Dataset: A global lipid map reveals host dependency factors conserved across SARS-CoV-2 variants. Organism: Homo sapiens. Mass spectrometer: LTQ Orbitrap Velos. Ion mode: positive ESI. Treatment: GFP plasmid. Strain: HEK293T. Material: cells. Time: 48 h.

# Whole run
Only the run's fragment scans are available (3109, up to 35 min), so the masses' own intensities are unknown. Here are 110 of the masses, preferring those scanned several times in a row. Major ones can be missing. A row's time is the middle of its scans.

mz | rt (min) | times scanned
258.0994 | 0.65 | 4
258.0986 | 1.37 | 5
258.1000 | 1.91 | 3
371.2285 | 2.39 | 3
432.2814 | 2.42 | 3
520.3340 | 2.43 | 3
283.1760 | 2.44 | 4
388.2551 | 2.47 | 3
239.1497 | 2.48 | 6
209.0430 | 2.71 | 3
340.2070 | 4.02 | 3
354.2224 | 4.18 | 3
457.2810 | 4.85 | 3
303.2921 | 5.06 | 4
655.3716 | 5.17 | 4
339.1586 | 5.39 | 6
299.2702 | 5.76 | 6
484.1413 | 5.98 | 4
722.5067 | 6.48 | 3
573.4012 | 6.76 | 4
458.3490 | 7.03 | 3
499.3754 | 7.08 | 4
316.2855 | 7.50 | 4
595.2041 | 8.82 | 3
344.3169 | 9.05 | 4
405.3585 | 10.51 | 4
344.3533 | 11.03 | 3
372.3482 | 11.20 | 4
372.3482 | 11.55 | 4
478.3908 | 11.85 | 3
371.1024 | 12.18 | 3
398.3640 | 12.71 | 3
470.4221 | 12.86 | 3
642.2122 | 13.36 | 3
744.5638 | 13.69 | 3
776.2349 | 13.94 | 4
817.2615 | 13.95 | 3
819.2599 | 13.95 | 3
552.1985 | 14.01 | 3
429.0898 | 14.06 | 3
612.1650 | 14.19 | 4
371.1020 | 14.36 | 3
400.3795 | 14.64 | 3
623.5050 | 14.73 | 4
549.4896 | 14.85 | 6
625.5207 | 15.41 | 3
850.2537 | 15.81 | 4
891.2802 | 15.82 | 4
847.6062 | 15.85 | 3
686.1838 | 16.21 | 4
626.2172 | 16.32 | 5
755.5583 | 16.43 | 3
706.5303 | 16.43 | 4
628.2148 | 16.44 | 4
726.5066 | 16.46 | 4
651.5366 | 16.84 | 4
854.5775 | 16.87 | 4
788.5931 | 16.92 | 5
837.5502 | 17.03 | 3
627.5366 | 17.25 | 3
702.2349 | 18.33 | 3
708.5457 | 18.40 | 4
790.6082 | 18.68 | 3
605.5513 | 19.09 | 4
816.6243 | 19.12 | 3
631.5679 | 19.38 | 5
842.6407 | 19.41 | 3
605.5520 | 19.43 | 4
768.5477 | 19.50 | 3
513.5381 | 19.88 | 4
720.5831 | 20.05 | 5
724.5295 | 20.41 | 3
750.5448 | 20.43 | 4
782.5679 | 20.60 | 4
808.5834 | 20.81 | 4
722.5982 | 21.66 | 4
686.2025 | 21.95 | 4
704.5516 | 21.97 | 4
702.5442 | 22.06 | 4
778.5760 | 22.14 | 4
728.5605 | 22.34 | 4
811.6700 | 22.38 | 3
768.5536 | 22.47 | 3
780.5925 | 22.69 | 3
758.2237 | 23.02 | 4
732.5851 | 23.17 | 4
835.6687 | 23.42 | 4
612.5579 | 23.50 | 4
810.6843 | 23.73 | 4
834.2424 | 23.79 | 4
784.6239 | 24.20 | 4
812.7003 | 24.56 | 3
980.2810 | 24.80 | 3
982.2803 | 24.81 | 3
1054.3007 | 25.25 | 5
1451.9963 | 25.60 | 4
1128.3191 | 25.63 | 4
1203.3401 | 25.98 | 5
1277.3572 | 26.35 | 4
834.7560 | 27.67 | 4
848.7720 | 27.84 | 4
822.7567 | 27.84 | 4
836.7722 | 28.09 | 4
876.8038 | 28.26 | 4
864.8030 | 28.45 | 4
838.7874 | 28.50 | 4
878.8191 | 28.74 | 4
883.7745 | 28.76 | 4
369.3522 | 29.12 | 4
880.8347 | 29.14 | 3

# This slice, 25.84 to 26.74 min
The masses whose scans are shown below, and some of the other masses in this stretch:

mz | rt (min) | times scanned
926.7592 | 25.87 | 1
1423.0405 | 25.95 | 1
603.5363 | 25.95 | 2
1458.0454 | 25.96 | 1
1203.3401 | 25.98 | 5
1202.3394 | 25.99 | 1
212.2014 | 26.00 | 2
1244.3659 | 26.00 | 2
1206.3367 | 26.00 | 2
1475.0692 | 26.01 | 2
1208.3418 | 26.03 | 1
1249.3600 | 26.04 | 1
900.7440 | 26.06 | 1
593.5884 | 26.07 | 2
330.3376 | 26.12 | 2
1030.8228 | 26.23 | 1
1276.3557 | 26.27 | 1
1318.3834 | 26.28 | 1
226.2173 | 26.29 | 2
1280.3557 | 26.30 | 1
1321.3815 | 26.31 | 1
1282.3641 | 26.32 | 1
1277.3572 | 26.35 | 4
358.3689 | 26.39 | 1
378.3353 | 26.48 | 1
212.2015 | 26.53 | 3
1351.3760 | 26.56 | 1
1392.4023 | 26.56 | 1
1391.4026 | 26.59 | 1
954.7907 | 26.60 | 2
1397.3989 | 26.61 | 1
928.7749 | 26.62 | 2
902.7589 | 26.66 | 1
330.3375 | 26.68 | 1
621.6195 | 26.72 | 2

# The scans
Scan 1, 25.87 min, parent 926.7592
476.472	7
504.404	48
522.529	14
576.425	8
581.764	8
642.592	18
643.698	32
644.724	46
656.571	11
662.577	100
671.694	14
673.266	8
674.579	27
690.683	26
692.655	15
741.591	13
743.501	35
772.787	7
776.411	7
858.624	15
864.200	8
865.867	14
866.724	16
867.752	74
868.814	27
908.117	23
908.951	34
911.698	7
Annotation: Tentative composition C54H105NO8P+. This ion alone may not settle the call.

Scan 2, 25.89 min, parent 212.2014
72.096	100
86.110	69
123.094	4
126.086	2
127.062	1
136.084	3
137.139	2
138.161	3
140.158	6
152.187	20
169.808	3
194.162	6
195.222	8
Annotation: Composition C13H26NO+; not identified further. A better scan would help confirm this. Much of the strong signal is not assigned to this ion.

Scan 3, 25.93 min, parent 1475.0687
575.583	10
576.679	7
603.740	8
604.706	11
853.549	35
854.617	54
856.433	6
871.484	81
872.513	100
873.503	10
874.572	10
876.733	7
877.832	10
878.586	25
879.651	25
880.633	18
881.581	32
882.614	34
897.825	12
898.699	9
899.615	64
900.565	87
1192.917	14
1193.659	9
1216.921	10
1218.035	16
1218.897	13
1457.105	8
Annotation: Tentative composition C81H154NO17P2+. A better scan would help confirm this. Much of the strong signal is not assigned to this ion.

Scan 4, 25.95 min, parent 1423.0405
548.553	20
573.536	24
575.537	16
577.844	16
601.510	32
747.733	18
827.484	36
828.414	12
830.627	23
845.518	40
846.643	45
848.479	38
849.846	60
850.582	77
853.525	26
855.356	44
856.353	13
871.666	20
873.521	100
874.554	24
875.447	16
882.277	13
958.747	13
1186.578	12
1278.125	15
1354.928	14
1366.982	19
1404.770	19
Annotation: Tentative composition C77H150NO17P2+. Much of the strong signal is not assigned to this ion.

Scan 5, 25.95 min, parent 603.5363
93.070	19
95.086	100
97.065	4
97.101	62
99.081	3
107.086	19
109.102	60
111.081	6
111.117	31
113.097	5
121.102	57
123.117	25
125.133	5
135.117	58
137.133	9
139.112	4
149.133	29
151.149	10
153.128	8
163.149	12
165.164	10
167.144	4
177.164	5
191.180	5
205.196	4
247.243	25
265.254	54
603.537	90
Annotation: Ion C39H71O4+, likely [M+H-H2O]+ of C39H72O5; structure open. Confidence 0.87.
Peak assignments: 93.070 = C7H9+ | 95.086 = C7H11+ | 97.101 = C7H13+ | 107.086 = C8H11+ | 109.102 = C8H13+ | 111.081 = C7H11O+ | 111.117 = C8H15+ | 113.097 = C7H13O+ | 121.102 = C9H13+ | 123.117 = C9H15+ | 125.133 = C9H17+ | 135.117 = C10H15+ | 137.133 = C10H17+ | 149.133 = C11H17+ | 151.149 = C11H19+ | 153.128 = C10H17O+ | 163.149 = C12H19+ | 165.164 = C12H21+ | 177.164 = C13H21+ | 191.180 = C14H23+ | 247.243 = C18H31+ | 265.254 = C18H33O+ | 603.537 = precursor

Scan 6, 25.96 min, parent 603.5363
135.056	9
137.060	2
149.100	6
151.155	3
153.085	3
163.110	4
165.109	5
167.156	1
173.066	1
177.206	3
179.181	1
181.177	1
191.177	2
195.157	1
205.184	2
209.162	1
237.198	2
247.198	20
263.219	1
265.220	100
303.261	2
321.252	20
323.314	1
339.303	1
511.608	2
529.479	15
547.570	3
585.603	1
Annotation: Tentative composition C39H71O4+. Much of the strong signal is not assigned to this ion.

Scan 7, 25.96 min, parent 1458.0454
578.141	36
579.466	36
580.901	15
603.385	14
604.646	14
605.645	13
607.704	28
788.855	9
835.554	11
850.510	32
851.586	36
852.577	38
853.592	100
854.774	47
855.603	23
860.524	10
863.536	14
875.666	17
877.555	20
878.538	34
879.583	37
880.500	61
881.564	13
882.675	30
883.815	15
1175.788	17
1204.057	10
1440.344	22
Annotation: Tentative composition C81H151O17P2+. This ion alone may not settle the call. Much of the strong signal is not assigned to this ion.

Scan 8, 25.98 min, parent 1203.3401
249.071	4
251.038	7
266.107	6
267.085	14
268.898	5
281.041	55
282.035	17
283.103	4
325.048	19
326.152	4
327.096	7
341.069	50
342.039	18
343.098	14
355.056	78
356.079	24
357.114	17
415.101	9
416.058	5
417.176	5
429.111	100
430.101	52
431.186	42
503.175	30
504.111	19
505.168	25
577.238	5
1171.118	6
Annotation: Reads as siloxane background ion. A better scan would help confirm this. Confidence 0.93.

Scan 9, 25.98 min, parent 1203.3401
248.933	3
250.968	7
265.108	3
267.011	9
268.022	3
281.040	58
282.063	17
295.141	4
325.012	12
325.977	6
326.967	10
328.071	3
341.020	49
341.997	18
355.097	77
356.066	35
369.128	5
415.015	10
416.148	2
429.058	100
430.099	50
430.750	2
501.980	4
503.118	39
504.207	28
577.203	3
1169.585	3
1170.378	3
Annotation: Reads as siloxane background ion. A better scan would help confirm this. Confidence 0.93.

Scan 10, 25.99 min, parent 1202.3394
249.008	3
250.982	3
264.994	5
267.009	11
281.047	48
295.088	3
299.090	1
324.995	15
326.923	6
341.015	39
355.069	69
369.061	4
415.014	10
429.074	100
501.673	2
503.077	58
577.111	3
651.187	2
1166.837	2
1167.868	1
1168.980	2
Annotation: Reads as siloxane background ion. A better scan would help confirm this. Confidence 0.93.

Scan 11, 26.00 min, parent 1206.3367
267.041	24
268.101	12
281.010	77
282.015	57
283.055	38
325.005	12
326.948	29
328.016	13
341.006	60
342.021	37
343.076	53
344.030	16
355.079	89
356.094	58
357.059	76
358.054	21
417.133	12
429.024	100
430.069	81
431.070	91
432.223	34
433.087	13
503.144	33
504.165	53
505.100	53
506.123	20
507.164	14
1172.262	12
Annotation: Reads as siloxane background ion. A better scan would help confirm this. Confidence 0.93.

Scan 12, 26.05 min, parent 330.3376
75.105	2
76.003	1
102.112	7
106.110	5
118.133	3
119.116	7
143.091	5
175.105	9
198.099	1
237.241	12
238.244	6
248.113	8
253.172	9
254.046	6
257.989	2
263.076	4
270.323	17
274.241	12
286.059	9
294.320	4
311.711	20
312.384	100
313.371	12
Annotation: Tentative composition C20H44NO2+. Much of the strong signal is not assigned to this ion.

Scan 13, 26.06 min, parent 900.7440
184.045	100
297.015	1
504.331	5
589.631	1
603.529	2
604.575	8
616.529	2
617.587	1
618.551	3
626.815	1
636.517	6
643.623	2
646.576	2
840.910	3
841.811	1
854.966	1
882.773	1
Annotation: Tentative composition C52H103NO8P+. A better scan would help confirm this.

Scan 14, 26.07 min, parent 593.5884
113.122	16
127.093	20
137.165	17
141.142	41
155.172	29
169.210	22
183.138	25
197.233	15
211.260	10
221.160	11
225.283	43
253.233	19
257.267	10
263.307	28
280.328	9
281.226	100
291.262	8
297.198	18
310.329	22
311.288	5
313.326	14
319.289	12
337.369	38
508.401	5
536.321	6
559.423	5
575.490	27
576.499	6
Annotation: Tentative composition C39H77O3+. This ion alone may not settle the call. Much of the strong signal is not assigned to this ion.

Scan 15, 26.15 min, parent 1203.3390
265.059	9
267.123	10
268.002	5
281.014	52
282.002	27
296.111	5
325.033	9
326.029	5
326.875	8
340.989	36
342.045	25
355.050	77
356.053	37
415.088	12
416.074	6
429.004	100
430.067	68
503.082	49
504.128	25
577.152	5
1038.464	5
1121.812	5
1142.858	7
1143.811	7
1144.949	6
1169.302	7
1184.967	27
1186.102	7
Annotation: Reads as siloxane background ion. A better scan would help confirm this. Confidence 0.93.

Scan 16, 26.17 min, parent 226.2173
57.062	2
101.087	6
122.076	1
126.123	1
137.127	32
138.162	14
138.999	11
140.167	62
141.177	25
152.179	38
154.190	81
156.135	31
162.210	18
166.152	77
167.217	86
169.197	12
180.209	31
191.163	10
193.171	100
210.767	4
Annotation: Tentative composition C14H28NO+. A better scan would help confirm this. Much of the strong signal is not assigned to this ion.

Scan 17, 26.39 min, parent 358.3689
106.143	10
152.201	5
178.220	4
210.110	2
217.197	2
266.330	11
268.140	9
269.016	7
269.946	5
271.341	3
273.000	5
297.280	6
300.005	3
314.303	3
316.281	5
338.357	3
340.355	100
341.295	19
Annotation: Tentative composition C22H48NO2+.

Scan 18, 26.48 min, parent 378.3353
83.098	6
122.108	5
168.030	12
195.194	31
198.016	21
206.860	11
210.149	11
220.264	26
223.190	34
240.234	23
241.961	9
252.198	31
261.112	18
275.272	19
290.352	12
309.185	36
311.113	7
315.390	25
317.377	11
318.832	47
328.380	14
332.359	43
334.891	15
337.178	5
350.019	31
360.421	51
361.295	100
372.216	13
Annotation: Tentative composition C22H45NNaO2+. This ion alone may not settle the call.

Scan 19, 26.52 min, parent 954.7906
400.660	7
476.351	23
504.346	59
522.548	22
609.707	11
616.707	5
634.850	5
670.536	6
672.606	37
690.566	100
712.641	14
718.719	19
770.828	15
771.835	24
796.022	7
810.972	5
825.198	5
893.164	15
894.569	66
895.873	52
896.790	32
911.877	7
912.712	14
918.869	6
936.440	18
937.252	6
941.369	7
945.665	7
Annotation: Tentative composition C56H109NO8P+. This ion alone may not settle the call.

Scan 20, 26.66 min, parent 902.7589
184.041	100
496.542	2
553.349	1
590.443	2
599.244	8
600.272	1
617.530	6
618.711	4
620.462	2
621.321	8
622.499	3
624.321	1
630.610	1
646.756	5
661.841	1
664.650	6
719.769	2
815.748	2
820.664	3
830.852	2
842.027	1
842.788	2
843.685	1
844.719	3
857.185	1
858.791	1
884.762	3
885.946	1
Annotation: Tentatively the lipid PC 44:0 (C52H104NO8P, [M+H]+). A better scan would help confirm this. Confidence 0.69.
Peak assignments: 184.041 = C11H6NO2+ | 617.530 = C36H74O5P+

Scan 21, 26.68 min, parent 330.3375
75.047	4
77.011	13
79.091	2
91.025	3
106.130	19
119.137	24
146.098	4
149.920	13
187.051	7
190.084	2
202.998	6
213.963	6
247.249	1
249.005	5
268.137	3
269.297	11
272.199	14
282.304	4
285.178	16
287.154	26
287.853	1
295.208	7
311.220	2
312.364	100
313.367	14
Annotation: Tentative composition C20H44NO2+. Much of the strong signal is not assigned to this ion.

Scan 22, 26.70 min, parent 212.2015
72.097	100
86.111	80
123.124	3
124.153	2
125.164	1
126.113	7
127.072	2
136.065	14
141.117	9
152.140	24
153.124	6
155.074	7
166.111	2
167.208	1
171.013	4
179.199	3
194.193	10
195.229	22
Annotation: Tentative composition C13H26NO+. A better scan would help confirm this. Much of the strong signal is not assigned to this ion.

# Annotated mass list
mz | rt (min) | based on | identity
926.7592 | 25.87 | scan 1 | tentatively C54H105NO8P+
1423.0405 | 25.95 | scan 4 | tentatively C77H150NO17P2+ (the spectrum may be mixed)
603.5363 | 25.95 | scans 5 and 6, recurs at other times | probably C39H72O5 [M+H-H2O]+ (perhaps background, or a peak's tail)
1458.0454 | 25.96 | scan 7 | tentatively C81H151O17P2+ (the spectrum may be mixed)
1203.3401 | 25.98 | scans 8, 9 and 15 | probably a siloxane background ion
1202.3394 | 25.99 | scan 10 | probably a siloxane background ion
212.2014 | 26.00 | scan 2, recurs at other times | probably C13H26NO+ (the spectrum may be mixed) (perhaps background, or a peak's tail)
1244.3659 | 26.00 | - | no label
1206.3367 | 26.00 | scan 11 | probably a siloxane background ion
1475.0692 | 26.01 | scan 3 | tentatively C81H154NO17P2+ (the spectrum may be mixed)
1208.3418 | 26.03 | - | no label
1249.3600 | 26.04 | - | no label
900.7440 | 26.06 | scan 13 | tentatively C52H103NO8P+
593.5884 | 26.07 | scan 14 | tentatively C39H77O3+ (the spectrum may be mixed)
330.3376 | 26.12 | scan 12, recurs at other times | tentatively C20H44NO2+ (the spectrum may be mixed) (perhaps background, or a peak's tail)
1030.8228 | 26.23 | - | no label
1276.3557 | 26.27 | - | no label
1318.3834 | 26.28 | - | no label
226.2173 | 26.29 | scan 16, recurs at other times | tentatively C14H28NO+ (the spectrum may be mixed) (perhaps background, or a peak's tail)
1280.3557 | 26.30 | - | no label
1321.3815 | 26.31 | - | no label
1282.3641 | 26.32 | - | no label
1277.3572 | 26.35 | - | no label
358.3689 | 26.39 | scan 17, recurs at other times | tentatively C22H48NO2+ (perhaps background, or a peak's tail)
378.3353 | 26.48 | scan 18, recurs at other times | tentatively C22H45NNaO2+ (perhaps background, or a peak's tail)
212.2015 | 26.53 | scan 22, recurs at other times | tentatively C13H26NO+ (the spectrum may be mixed) (perhaps background, or a peak's tail)
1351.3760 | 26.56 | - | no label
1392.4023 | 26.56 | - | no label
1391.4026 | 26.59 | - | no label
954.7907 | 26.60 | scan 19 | tentatively C56H109NO8P+
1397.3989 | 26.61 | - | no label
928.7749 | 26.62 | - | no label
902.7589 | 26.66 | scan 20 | tentatively PC 44:0, C52H104NO8P [M+H]+
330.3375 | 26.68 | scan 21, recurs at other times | tentatively C20H44NO2+ (the spectrum may be mixed) (perhaps background, or a peak's tail)
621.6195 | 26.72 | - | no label